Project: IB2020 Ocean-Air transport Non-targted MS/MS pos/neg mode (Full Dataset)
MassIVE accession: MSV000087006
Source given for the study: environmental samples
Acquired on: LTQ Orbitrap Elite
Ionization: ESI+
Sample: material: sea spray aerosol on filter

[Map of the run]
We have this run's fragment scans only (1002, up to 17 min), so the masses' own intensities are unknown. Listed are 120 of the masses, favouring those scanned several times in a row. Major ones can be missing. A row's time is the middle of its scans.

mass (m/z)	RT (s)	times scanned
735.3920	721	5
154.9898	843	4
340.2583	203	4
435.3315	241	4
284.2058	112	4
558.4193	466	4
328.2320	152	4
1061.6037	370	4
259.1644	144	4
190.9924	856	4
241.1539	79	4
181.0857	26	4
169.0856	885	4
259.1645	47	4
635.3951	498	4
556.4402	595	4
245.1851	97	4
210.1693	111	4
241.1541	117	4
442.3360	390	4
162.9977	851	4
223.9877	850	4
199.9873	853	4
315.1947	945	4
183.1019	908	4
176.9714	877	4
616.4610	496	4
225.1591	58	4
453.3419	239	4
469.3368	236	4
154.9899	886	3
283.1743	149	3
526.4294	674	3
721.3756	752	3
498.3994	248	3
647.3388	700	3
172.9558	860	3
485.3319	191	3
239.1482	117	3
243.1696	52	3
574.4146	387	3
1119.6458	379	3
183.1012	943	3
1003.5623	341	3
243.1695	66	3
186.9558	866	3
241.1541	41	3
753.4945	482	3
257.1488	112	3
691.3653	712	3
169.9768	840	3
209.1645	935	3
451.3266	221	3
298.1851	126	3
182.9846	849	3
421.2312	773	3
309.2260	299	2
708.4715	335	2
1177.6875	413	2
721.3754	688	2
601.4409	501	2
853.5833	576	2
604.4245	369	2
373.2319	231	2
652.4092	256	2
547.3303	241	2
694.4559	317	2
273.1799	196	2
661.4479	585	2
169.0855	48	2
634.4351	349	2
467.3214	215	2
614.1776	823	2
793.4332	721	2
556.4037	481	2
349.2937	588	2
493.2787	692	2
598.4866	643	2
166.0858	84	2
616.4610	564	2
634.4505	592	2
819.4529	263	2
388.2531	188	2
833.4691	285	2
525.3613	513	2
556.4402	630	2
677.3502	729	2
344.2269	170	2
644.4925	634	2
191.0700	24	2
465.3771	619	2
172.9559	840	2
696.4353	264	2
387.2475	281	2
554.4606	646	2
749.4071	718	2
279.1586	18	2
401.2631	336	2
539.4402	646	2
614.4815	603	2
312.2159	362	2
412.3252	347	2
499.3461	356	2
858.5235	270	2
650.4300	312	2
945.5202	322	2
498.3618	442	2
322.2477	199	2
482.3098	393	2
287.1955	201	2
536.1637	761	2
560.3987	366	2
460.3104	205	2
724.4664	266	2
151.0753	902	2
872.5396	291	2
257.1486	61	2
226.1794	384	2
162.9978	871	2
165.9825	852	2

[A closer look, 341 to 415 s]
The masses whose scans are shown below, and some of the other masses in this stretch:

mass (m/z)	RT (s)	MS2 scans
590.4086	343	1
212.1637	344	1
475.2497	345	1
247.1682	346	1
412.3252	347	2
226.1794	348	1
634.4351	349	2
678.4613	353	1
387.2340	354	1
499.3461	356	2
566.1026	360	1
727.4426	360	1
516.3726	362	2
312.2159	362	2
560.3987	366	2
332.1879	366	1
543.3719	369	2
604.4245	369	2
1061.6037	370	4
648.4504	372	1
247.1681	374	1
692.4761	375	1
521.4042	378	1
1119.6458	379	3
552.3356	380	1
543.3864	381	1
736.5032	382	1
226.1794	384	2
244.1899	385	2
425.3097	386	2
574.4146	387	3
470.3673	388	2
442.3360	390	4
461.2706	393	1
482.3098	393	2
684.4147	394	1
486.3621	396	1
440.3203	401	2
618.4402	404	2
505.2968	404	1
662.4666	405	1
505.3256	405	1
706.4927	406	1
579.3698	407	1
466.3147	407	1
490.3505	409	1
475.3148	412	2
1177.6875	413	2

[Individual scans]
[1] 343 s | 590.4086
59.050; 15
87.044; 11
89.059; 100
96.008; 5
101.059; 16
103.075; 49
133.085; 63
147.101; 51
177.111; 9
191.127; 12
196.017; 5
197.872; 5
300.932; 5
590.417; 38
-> C27H60NO12+; most likely C27H56O12 as [M+NH4]+. No structure assigned. Confidence 0.93. Likely class: Organooxygen compounds.
Peak assignments:
- m/z 59.050 C3H7O+
- m/z 87.044 C4H7O2+
- m/z 89.059 C4H9O2+
- m/z 101.059 C5H9O2+
- m/z 103.075 C5H11O2+
- m/z 133.085 C6H13O3+
- m/z 147.101 C7H15O3+
- m/z 177.111 C8H17O4+
- m/z 191.127 C9H19O4+

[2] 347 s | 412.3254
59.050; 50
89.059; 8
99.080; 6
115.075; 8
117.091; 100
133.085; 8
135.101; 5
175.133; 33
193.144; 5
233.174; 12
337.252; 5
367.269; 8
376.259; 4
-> C20H46NO7+; most likely C20H42O7 as [M+NH4]+. No structure assigned. Confidence 0.95. Likely class: Organooxygen compounds.
Peak assignments:
- m/z 59.050 C3H7O+
- m/z 89.059 C4H9O2+
- m/z 99.080 C6H11O+
- m/z 115.075 C6H11O2+
- m/z 117.091 C6H13O2+
- m/z 133.085 C6H13O3+
- m/z 135.101 C6H15O3+
- m/z 175.133 C9H19O3+
- m/z 367.269 C18H39O7+ loss of C2H7N
Candidates for C20H42O7 [M+NH4]+, with the chance of each:
- CCOC(C)COC(C)COC(C)COC(C)COC(C)COC(C)CO 0.24
- CCOCC(C)OCC(C)OCC(C)OCC(C)OCC(C)OCC(C)O 0.20
- something else 0.56

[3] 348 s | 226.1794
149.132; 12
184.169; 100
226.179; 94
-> Ion formula C13H24NO2+; adduct and structure open. Confidence 1.00.
Peak assignments:
- m/z 149.132 C11H17+ loss of C2H7NO2
- m/z 184.169 C11H22NO+ loss of C2H2O
- m/z 226.179 C13H24NO2+ (precursor)
Candidates for C13H25NO3 [M+H-H2O]+, with the chance of each:
- 11-acetamidoundecanoic acid, CC(=O)NCCCCCCCCCCC(=O)O 0.18
- something else 0.82

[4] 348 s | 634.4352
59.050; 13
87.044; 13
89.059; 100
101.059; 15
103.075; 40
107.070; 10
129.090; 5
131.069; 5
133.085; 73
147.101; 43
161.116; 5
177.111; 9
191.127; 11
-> C29H64NO13+; most likely C29H60O13 as [M+NH4]+. No structure assigned. Confidence 0.95. Likely class: Organooxygen compounds.
Peak assignments:
- m/z 59.050 C3H7O+
- m/z 87.044 C4H7O2+
- m/z 89.059 C4H9O2+
- m/z 101.059 C5H9O2+
- m/z 103.075 C5H11O2+
- m/z 107.070 C4H11O3+
- m/z 129.090 C7H13O2+
- m/z 131.069 C6H11O3+
- m/z 133.085 C6H13O3+
- m/z 147.101 C7H15O3+
- m/z 161.116 C8H17O3+
- m/z 177.111 C8H17O4+
- m/z 191.127 C9H19O4+

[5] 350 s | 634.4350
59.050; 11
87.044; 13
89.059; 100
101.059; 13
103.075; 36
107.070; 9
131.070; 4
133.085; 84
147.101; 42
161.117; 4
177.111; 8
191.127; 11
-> C29H64NO13+; most likely C29H60O13 as [M+NH4]+. No structure assigned. Confidence 0.95. Likely class: Organooxygen compounds.
Peak assignments:
- m/z 59.050 C3H7O+
- m/z 87.044 C4H7O2+
- m/z 89.059 C4H9O2+
- m/z 101.059 C5H9O2+
- m/z 103.075 C5H11O2+
- m/z 107.070 C4H11O3+
- m/z 131.070 C6H11O3+
- m/z 133.085 C6H13O3+
- m/z 147.101 C7H15O3+
- m/z 161.117 C8H17O3+
- m/z 177.111 C8H17O4+
- m/z 191.127 C9H19O4+

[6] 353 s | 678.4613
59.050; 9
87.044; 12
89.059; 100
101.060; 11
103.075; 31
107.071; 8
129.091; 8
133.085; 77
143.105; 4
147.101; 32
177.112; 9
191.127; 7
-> C31H68NO14+; most likely C31H64O14 as [M+NH4]+. No structure assigned. Confidence 0.93.
Peak assignments:
- m/z 59.050 C3H7O+
- m/z 87.044 C4H7O2+
- m/z 89.059 C4H9O2+
- m/z 101.060 C5H9O2+
- m/z 103.075 C5H11O2+
- m/z 107.071 C4H11O3+
- m/z 129.091 C7H13O2+
- m/z 133.085 C6H13O3+
- m/z 143.105 C8H15O2+
- m/z 147.101 C7H15O3+
- m/z 177.112 C8H17O4+
- m/z 191.127 C9H19O4+

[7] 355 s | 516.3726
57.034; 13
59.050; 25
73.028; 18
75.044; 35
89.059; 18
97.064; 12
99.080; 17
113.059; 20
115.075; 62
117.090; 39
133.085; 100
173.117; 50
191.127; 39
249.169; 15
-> C24H54NO10+; most likely C24H50O10 as [M+NH4]+. No structure assigned. Confidence 0.95.
Peak assignments:
- m/z 57.034 C3H5O+
- m/z 59.050 C3H7O+
- m/z 73.028 C3H5O2+
- m/z 75.044 C3H7O2+
- m/z 89.059 C4H9O2+
- m/z 97.064 C6H9O+
- m/z 99.080 C6H11O+
- m/z 113.059 C6H9O2+
- m/z 115.075 C6H11O2+
- m/z 117.090 C6H13O2+
- m/z 133.085 C6H13O3+
- m/z 173.117 C9H17O3+
- m/z 191.127 C9H19O4+
- m/z 249.169 C12H25O5+

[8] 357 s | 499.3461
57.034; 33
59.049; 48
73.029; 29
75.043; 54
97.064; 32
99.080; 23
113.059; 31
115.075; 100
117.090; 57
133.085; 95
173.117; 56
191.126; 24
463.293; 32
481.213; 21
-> Fragments with one fitting formula: 173.117 C9H17O3+, 133.085 C6H13O3+, 117.090 C6H13O2+, 115.075 C6H11O2+, 113.059 C6H9O2+, 99.080 C6H11O+, 97.064 C6H9O+, 75.043 C3H7O2+, 73.029 C3H5O2+, 59.049 C3H7O+. Commonly read as 133.085 (polyethylene glycol unit), though other structures fit. Formula: undetermined. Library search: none.

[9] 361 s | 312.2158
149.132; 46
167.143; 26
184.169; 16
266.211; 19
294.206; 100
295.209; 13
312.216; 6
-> Ion formula C17H30NO4+; adduct and structure open. Confidence 1.00.
Peak assignments:
- m/z 149.132 C11H17+
- m/z 167.143 C11H19O+
- m/z 184.169 C11H22NO+
- m/z 266.211 C16H28NO2+ loss of CH2O2
- m/z 294.206 C17H28NO3+ loss of H2O
- m/z 312.216 C17H30NO4+ (precursor)

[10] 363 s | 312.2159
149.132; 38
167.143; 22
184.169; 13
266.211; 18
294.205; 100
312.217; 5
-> Ion formula C17H30NO4+; adduct and structure open. Confidence 1.00.
Peak assignments:
- m/z 149.132 C11H17+
- m/z 167.143 C11H19O+
- m/z 184.169 C11H22NO+
- m/z 266.211 C16H28NO2+ loss of CH2O2
- m/z 294.205 C17H28NO3+ loss of H2O
- m/z 312.217 C17H30NO4+ (precursor)

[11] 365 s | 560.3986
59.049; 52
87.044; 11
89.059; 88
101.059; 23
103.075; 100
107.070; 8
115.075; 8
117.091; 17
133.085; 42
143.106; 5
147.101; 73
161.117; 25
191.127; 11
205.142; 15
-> C26H58NO11+; most likely C26H54O11 as [M+NH4]+. No structure assigned. Confidence 0.97.
Peak assignments:
- m/z 59.049 C3H7O+
- m/z 87.044 C4H7O2+
- m/z 89.059 C4H9O2+
- m/z 101.059 C5H9O2+
- m/z 103.075 C5H11O2+
- m/z 107.070 C4H11O3+
- m/z 115.075 C6H11O2+
- m/z 117.091 C6H13O2+
- m/z 133.085 C6H13O3+
- m/z 143.106 C8H15O2+
- m/z 147.101 C7H15O3+
- m/z 161.117 C8H17O3+
- m/z 191.127 C9H19O4+
- m/z 205.142 C10H21O4+

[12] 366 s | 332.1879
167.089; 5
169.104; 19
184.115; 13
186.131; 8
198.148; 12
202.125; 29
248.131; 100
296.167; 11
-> C16H30NO4S+; most likely C16H29NO4S as [M+H]+. No structure assigned. Confidence 0.92.
Peak assignments:
- m/z 167.089 C10H15S+
- m/z 169.104 C10H17S+
- m/z 184.115 C10H18NS+
- m/z 186.131 C10H20NS+
- m/z 198.148 C11H20NO2+
- m/z 202.125 C10H20NOS+
- m/z 248.131 C11H22NO3S+ loss of C5H8O
- m/z 296.167 C16H26NO2S+ loss of 2 H2O

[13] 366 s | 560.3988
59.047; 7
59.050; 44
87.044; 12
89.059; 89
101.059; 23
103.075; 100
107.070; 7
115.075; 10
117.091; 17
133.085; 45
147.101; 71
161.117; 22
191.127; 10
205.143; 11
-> C26H58NO11+; most likely C26H54O11 as [M+NH4]+. No structure assigned. Confidence 0.96. Likely class: Organooxygen compounds.
Peak assignments:
- m/z 59.050 C3H7O+
- m/z 87.044 C4H7O2+
- m/z 89.059 C4H9O2+
- m/z 101.059 C5H9O2+
- m/z 103.075 C5H11O2+
- m/z 107.070 C4H11O3+
- m/z 115.075 C6H11O2+
- m/z 117.091 C6H13O2+
- m/z 133.085 C6H13O3+
- m/z 147.101 C7H15O3+
- m/z 161.117 C8H17O3+
- m/z 191.127 C9H19O4+
- m/z 205.143 C10H21O4+

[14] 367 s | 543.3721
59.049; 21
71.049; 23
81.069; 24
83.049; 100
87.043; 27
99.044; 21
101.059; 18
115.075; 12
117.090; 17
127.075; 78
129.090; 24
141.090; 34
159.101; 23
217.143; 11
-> Elutes with scan 11, and the two masses fit one molecule, C26H54O11, as [M+NH4]+ there and [M+H]+ here. So this ion is probably C26H55O11+.
Peak assignments:
- m/z 59.049 C3H7O+
- m/z 71.049 C4H7O+
- m/z 81.069 C6H9+
- m/z 83.049 C5H7O+
- m/z 87.043 C4H7O2+
- m/z 99.044 C5H7O2+
- m/z 101.059 C5H9O2+
- m/z 115.075 C6H11O2+
- m/z 117.090 C6H13O2+
- m/z 127.075 C7H11O2+
- m/z 129.090 C7H13O2+
- m/z 141.090 C8H13O2+
- m/z 159.101 C8H15O3+
- m/z 217.143 C11H21O4+

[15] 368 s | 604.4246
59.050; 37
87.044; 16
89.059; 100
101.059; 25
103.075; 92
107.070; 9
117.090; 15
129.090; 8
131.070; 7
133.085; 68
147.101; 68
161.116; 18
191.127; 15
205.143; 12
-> C28H62NO12+; most likely C28H58O12 as [M+NH4]+. No structure assigned. Confidence 0.93. Likely class: Organooxygen compounds.
Peak assignments:
- m/z 59.050 C3H7O+
- m/z 87.044 C4H7O2+
- m/z 89.059 C4H9O2+
- m/z 101.059 C5H9O2+
- m/z 103.075 C5H11O2+
- m/z 107.070 C4H11O3+
- m/z 117.090 C6H13O2+
- m/z 129.090 C7H13O2+
- m/z 131.070 C6H11O3+
- m/z 133.085 C6H13O3+
- m/z 147.101 C7H15O3+
- m/z 161.116 C8H17O3+
- m/z 191.127 C9H19O4+
- m/z 205.143 C10H21O4+

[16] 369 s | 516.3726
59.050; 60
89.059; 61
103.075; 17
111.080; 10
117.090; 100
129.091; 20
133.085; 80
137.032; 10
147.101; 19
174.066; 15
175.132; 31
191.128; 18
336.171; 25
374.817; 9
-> C24H54NO10+; most likely C24H50O10 as [M+NH4]+. No structure assigned. Confidence 0.90. Likely class: Organooxygen compounds.
Peak assignments:
- m/z 59.050 C3H7O+
- m/z 89.059 C4H9O2+
- m/z 103.075 C5H11O2+
- m/z 111.080 C7H11O+
- m/z 117.090 C6H13O2+
- m/z 129.091 C7H13O2+
- m/z 133.085 C6H13O3+
- m/z 147.101 C7H15O3+
- m/z 174.066 C11H10O2+•
- m/z 175.132 C9H19O3+
- m/z 191.128 C9H19O4+
Candidates for C24H50O10 [M+NH4]+, with the chance of each:
- CC(CO)OCC(C)OCC(C)OCC(C)OCC(C)OCC(C)OCCOCCOCCO (in silico) 0.12
- something else 0.88

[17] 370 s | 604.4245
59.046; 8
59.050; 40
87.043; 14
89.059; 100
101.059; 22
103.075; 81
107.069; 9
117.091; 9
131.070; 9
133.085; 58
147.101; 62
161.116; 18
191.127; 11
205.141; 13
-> C28H62NO12+; most likely C28H58O12 as [M+NH4]+. No structure assigned. Confidence 0.93.
Peak assignments:
- m/z 59.050 C3H7O+
- m/z 87.043 C4H7O2+
- m/z 89.059 C4H9O2+
- m/z 101.059 C5H9O2+
- m/z 103.075 C5H11O2+
- m/z 107.069 C4H11O3+
- m/z 117.091 C6H13O2+
- m/z 131.070 C6H11O3+
- m/z 133.085 C6H13O3+
- m/z 147.101 C7H15O3+
- m/z 161.116 C8H17O3+
- m/z 191.127 C9H19O4+

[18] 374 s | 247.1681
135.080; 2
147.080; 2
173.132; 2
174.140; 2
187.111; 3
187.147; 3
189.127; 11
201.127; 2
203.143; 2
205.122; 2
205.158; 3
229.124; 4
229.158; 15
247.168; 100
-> Ion formula C16H23O2+; adduct and structure open. Confidence 1.00.
Peak assignments:
- m/z 135.080 C9H11O+
- m/z 147.080 C10H11O+
- m/z 173.132 C13H17+ loss of C3H6O2
- m/z 174.140 C13H18+•
- m/z 187.111 C13H15O+ loss of C3H8O
- m/z 187.147 C14H19+ loss of C2H4O2
- m/z 189.127 C13H17O+ loss of C3H6O
- m/z 201.127 C14H17O+ loss of C2H6O
- m/z 203.143 C14H19O+ loss of C2H4O
- m/z 205.122 C13H17O2+ loss of C3H6
- m/z 205.158 C14H21O+ loss of C2H2O
- m/z 229.158 C16H21O+ loss of H2O
- m/z 247.168 C16H23O2+ (precursor)

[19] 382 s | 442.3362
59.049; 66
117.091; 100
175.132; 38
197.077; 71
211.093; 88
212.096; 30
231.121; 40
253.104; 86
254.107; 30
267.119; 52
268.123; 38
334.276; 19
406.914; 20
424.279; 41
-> [M+NH4]+ of C21H44O8; best candidate, uncertain: PPG (7), CC(O)COC(C)COC(C)COC(C)COC(C)COC(C)COC(C)CO.

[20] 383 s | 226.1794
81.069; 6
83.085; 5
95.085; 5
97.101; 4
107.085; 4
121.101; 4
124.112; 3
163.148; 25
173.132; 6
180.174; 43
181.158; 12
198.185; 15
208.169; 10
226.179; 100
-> Ion formula C13H24NO2+; adduct and structure open. Confidence 1.00.
Peak assignments:
- m/z 81.069 C6H9+
- m/z 83.085 C6H11+
- m/z 95.085 C7H11+
- m/z 97.101 C7H13+
- m/z 107.085 C8H11+
- m/z 121.101 C9H13+
- m/z 124.112 C8H14N+
- m/z 163.148 C12H19+ loss of CH5NO2
- m/z 173.132 C13H17+ loss of 2 H2O + NH3
- m/z 180.174 C12H22N+ loss of CH2O2
- m/z 181.158 C12H21O+ loss of CH3NO
- m/z 198.185 C12H24NO+ loss of CO
- m/z 208.169 C13H22NO+ loss of H2O
- m/z 226.179 C13H24NO2+ (precursor)

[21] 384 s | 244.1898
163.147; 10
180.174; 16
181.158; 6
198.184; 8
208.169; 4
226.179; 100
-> C13H26NO3+; most likely C13H25NO3 as [M+H]+. No structure assigned. Confidence 0.96. Likely class: Fatty Acyls.
Peak assignments:
- m/z 163.147 C12H19+
- m/z 180.174 C12H22N+ loss of CH2O2 + H2O
- m/z 181.158 C12H21O+ loss of CH5NO2
- m/z 198.184 C12H24NO+ loss of CH2O2
- m/z 208.169 C13H22NO+ loss of 2 H2O
- m/z 226.179 C13H24NO2+ loss of H2O
Candidates for C13H25NO3 [M+H]+, with the chance of each:
- 13-amino-13-oxotridecanoic acid, NC(=O)CCCCCCCCCCCC(=O)O (in silico) 0.21
- something else 0.79

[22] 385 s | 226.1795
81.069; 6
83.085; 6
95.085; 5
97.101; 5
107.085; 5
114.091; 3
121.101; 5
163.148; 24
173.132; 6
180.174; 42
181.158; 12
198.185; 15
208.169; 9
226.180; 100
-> Elutes with scan 21, and the two masses fit one molecule, C13H25NO3, as [M+H]+ there and [M+H-H2O]+ here. That would make the ion C13H24NO2+.
Peak assignments:
- m/z 81.069 C6H9+
- m/z 83.085 C6H11+
- m/z 95.085 C7H11+
- m/z 97.101 C7H13+
- m/z 107.085 C8H11+
- m/z 114.091 C6H12NO+
- m/z 121.101 C9H13+
- m/z 163.148 C12H19+ loss of CH5NO2
- m/z 173.132 C13H17+ loss of 2 H2O + NH3
- m/z 180.174 C12H22N+ loss of CH2O2
- m/z 181.158 C12H21O+ loss of CH3NO
- m/z 198.185 C12H24NO+ loss of CO
- m/z 208.169 C13H22NO+ loss of H2O
- m/z 226.180 C13H24NO2+ (precursor)

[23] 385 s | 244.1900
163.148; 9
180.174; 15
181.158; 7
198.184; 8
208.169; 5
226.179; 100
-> C13H26NO3+; most likely C13H25NO3 as [M+H]+. No structure assigned. Confidence 0.94. Likely class: Fatty Acyls.
Peak assignments:
- m/z 163.148 C12H19+
- m/z 180.174 C12H22N+ loss of CH2O2 + H2O
- m/z 181.158 C12H21O+ loss of CH5NO2
- m/z 198.184 C12H24NO+ loss of CH2O2
- m/z 208.169 C13H22NO+ loss of 2 H2O
- m/z 226.179 C13H24NO2+ loss of H2O
Candidates for C13H25NO3 [M+H]+, with the chance of each:
- 13-amino-13-oxotridecanoic acid, NC(=O)CCCCCCCCCCCC(=O)O (in silico) 0.21
- something else 0.79

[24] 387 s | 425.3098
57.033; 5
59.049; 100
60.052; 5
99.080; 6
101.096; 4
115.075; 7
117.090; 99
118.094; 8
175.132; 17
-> Comes out with scan 19, and together they fit one molecule, C21H44O8, as [M+NH4]+ there and [M+H]+ here. Putatively PPG (7) (C21H44O8, [M+H]+): CC(O)COC(C)COC(C)COC(C)COC(C)COC(C)COC(C)CO. Class: Organooxygen compounds.
Peak assignments:
- m/z 57.033 C3H5O+
- m/z 59.049 C3H7O+
- m/z 99.080 C6H11O+
- m/z 101.096 C6H13O+
- m/z 117.090 C6H13O2+
- m/z 175.132 C9H19O3+

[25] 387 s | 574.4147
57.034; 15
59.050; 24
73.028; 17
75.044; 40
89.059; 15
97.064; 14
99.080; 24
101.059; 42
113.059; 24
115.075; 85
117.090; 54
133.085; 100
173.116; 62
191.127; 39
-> C27H60NO11+; most likely C27H56O11 as [M+NH4]+. No structure assigned. Confidence 0.95.
Peak assignments:
- m/z 57.034 C3H5O+
- m/z 59.050 C3H7O+
- m/z 73.028 C3H5O2+
- m/z 75.044 C3H7O2+
- m/z 89.059 C4H9O2+
- m/z 97.064 C6H9O+
- m/z 99.080 C6H11O+
- m/z 101.059 C5H9O2+
- m/z 113.059 C6H9O2+
- m/z 115.075 C6H11O2+
- m/z 117.090 C6H13O2+
- m/z 133.085 C6H13O3+
- m/z 173.116 C9H17O3+
- m/z 191.127 C9H19O4+

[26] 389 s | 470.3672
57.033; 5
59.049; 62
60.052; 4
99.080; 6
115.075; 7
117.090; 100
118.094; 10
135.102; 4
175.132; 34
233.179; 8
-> C23H52NO8+; most likely C23H48O8 as [M+NH4]+. No structure assigned. Confidence 0.96. Likely class: Organooxygen compounds.
Peak assignments:
- m/z 57.033 C3H5O+
- m/z 59.049 C3H7O+
- m/z 99.080 C6H11O+
- m/z 115.075 C6H11O2+
- m/z 117.090 C6H13O2+
- m/z 135.102 C6H15O3+
- m/z 175.132 C9H19O3+
Candidates for C23H48O8 [M+NH4]+, with the chance of each:
- CCOCC(C)OCC(C)OCC(C)OCC(C)OCC(C)OCC(C)OCC(C)O 0.19
- CCOC(C)COC(C)COC(C)COC(C)COC(C)COC(C)COC(C)CO 0.18
- something else 0.63

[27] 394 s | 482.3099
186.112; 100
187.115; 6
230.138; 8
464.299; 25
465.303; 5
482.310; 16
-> Ion formula C26H44NO7+; adduct and structure open. Confidence 0.99.
Peak assignments:
- m/z 186.112 C9H16NO3+
- m/z 230.138 C11H20NO4+
- m/z 464.299 C26H42NO6+ loss of H2O
- m/z 482.310 C26H44NO7+ (precursor)

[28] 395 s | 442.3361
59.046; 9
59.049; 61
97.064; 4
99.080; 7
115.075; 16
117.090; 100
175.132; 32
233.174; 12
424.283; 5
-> Elutes with scan 24, and the two masses fit one molecule, C21H44O8, as [M+H]+ there and [M+NH4]+ here. [M+NH4]+ of C21H44O8; best candidate, uncertain: PPG (7), CC(O)COC(C)COC(C)COC(C)COC(C)COC(C)COC(C)CO. Confidence 0.50. Likely class: Organooxygen compounds.
Peak assignments:
- m/z 59.049 C3H7O+
- m/z 97.064 C6H9O+
- m/z 99.080 C6H11O+
- m/z 115.075 C6H11O2+
- m/z 117.090 C6H13O2+
- m/z 175.132 C9H19O3+
- m/z 233.174 C12H25O4+
Candidates for C21H44O8 [M+NH4]+, with the chance of each:
- PPG (7), CC(O)COC(C)COC(C)COC(C)COC(C)COC(C)COC(C)CO 0.50
- CC(O)COCC(C)OCC(C)OCC(C)OCC(C)OCC(C)OCC(C)O 0.06
- something else 0.44

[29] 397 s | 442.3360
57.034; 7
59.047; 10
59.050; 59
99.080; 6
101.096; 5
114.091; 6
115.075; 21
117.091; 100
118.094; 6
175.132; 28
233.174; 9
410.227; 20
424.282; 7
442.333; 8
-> Comes out with scan 24, and together they fit one molecule, C21H44O8, as [M+H]+ there and [M+NH4]+ here. Likely PPG (7), CC(O)COC(C)COC(C)COC(C)COC(C)COC(C)COC(C)CO or a close isomer (C21H44O8, [M+NH4]+). Confidence 0.89. Likely class: Organooxygen compounds.
Peak assignments:
- m/z 57.034 C3H5O+
- m/z 59.050 C3H7O+
- m/z 99.080 C6H11O+
- m/z 101.096 C6H13O+
- m/z 115.075 C6H11O2+
- m/z 117.091 C6H13O2+
- m/z 175.132 C9H19O3+
- m/z 233.174 C12H25O4+
- m/z 442.333 C21H48NO8+ (precursor)
Candidates for C21H44O8 [M+NH4]+, with the chance of each:
- PPG (7), CC(O)COC(C)COC(C)COC(C)COC(C)COC(C)COC(C)CO 0.49
- CC(O)COCC(C)OCC(C)OCC(C)OCC(C)OCC(C)OCC(C)O 0.06
- something else 0.45

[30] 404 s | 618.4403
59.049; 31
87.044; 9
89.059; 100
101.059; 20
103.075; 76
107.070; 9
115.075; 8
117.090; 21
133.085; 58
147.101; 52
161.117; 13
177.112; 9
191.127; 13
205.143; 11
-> C29H64NO12+; most likely C29H60O12 as [M+NH4]+. No structure assigned. Confidence 0.83. Likely class: Organooxygen compounds.
Peak assignments:
- m/z 59.049 C3H7O+
- m/z 87.044 C4H7O2+
- m/z 89.059 C4H9O2+
- m/z 101.059 C5H9O2+
- m/z 103.075 C5H11O2+
- m/z 107.070 C4H11O3+
- m/z 115.075 C6H11O2+
- m/z 117.090 C6H13O2+
- m/z 133.085 C6H13O3+
- m/z 147.101 C7H15O3+
- m/z 161.117 C8H17O3+
- m/z 177.112 C8H17O4+
- m/z 191.127 C9H19O4+
- m/z 205.143 C10H21O4+
Candidates for C29H60O12 [M+NH4]+, with the chance of each:
- CCCCCCOCCOCCOCCOCCOCCOCCOCCOCCOCCOCCOCCOC 0.44
- something else 0.56

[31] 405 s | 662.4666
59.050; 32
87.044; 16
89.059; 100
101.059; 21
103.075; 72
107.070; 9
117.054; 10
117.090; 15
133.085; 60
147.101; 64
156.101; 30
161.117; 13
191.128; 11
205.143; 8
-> Tentative composition C31H68NO13+. Confidence 0.82.
Peak assignments:
- m/z 59.050 C3H7O+
- m/z 87.044 C4H7O2+
- m/z 89.059 C4H9O2+
- m/z 101.059 C5H9O2+
- m/z 103.075 C5H11O2+
- m/z 107.070 C4H11O3+
- m/z 117.054 C5H9O3+
- m/z 117.090 C6H13O2+
- m/z 133.085 C6H13O3+
- m/z 147.101 C7H15O3+
- m/z 156.101 C8H14NO2+
- m/z 161.117 C8H17O3+
- m/z 191.128 C9H19O4+
- m/z 205.143 C10H21O4+

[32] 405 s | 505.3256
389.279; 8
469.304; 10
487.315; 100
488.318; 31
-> C28H45N2O6+; most likely C28H44N2O6 as [M+H]+. No structure assigned. Confidence 0.76.
Peak assignments:
- m/z 389.279 C23H37N2O3+
- m/z 469.304 C28H41N2O4+ loss of 2 H2O
- m/z 487.315 C28H43N2O5+ loss of H2O

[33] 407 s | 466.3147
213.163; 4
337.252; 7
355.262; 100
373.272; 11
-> Ion formula C26H44NO6+; adduct and structure open. Confidence 1.00. Likely class: Steroids and steroid derivatives.
Peak assignments:
- m/z 213.163 C16H21+
- m/z 337.252 C24H33O+
- m/z 355.262 C24H35O2+
- m/z 373.272 C24H37O3+ loss of C2H7NO3

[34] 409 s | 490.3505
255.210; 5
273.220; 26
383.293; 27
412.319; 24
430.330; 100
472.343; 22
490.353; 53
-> Ion formula C29H48NO5+; adduct and structure open. Confidence 0.99. Likely class: Steroids and steroid derivatives.
Peak assignments:
- m/z 255.210 C19H27+
- m/z 273.220 C19H29O+
- m/z 383.293 C26H39O2+
- m/z 412.319 C27H42NO2+ loss of C2H6O3
- m/z 430.330 C27H44NO3+ loss of C2H4O2
- m/z 490.353 C29H48NO5+ (precursor)

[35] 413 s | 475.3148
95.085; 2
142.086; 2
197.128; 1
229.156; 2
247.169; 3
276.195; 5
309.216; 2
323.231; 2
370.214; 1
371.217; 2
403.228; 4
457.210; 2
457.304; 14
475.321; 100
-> Neutral losses: H2O to 457.304. Fragments with one fitting formula: 142.086 C7H12NO2+, 95.085 C7H11+. Formula: undetermined. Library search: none.

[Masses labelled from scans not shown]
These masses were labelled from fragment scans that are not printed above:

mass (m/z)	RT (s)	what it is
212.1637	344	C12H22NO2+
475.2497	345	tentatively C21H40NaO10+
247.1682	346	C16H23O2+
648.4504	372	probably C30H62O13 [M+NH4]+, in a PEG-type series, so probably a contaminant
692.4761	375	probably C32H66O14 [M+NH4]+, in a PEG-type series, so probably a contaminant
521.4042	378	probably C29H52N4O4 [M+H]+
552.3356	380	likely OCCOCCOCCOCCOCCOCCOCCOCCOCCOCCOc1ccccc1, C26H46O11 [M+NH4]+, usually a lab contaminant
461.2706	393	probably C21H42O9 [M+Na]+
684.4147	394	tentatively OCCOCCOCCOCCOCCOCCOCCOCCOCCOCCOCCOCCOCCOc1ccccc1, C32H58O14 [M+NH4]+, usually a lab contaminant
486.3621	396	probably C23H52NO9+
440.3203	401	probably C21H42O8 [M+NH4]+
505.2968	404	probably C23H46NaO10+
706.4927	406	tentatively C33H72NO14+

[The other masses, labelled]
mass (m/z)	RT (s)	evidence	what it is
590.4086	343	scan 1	probably C27H56O12 [M+NH4]+
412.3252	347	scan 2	probably C20H42O7 [M+NH4]+
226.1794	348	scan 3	C13H24NO2+
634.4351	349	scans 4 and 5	probably C29H60O13 [M+NH4]+
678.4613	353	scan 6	probably C31H64O14 [M+NH4]+
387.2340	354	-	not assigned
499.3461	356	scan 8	not assigned
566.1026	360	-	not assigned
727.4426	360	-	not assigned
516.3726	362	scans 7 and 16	probably C24H50O10 [M+NH4]+, in a PEG-type series, so probably a contaminant
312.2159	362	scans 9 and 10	C17H30NO4+
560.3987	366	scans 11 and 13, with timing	probably [M+NH4]+ of the molecule that gives 543.3719 (C26H54O11)
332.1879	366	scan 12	probably C16H29NO4S [M+H]+
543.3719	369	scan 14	probably C26H54O11 [M+H]+
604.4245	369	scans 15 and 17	probably C28H58O12 [M+NH4]+, in a PEG-type series, so probably a contaminant
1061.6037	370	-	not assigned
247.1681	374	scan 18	C16H23O2+
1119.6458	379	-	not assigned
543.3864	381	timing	probably [M+Na]+ of the molecule that gives 521.4042 (C29H52N4O4)
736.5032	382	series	likely a PEG-type polymer or detergent, in a series 44.026 Da apart in neutral mass
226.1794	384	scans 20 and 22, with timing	probably [M+H-H2O]+ of the molecule that gives 244.1899 (C13H25NO3)
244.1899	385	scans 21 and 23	probably C13H25NO3 [M+H]+
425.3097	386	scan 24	putatively PPG (7), C21H44O8 [M+H]+, usually a lab contaminant
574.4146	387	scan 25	probably C27H56O11 [M+NH4]+
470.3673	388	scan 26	probably C23H48O8 [M+NH4]+
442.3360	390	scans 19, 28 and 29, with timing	probably [M+NH4]+ of the molecule that gives 425.3097 (putatively PPG (7)), usually a lab contaminant
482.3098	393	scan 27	C26H44NO7+
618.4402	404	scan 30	probably C29H60O12 [M+NH4]+
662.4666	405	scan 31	tentatively C31H68NO13+
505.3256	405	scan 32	probably C28H44N2O6 [M+H]+
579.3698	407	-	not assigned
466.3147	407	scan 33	C26H44NO6+
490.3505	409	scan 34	C29H48NO5+
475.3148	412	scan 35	not assigned
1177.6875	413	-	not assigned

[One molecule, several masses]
- At 369 s, 2 masses probably come from one molecule, C26H54O11: 543.3719 [M+H]+ and 560.3987 [M+NH4]+.
- At 378 s, 2 masses probably come from one molecule, C29H52N4O4: 521.4042 [M+H]+ and 543.3864 [M+Na]+.
- At 385 s, 2 masses probably come from one molecule, C13H25NO3: 244.1899 [M+H]+ and 226.1794 [M+H-H2O]+.
- At 386 s, 2 masses probably come from one molecule, putatively PPG (7) (C21H44O8), usually a lab contaminant: 425.3097 [M+H]+ and 442.3360 [M+NH4]+.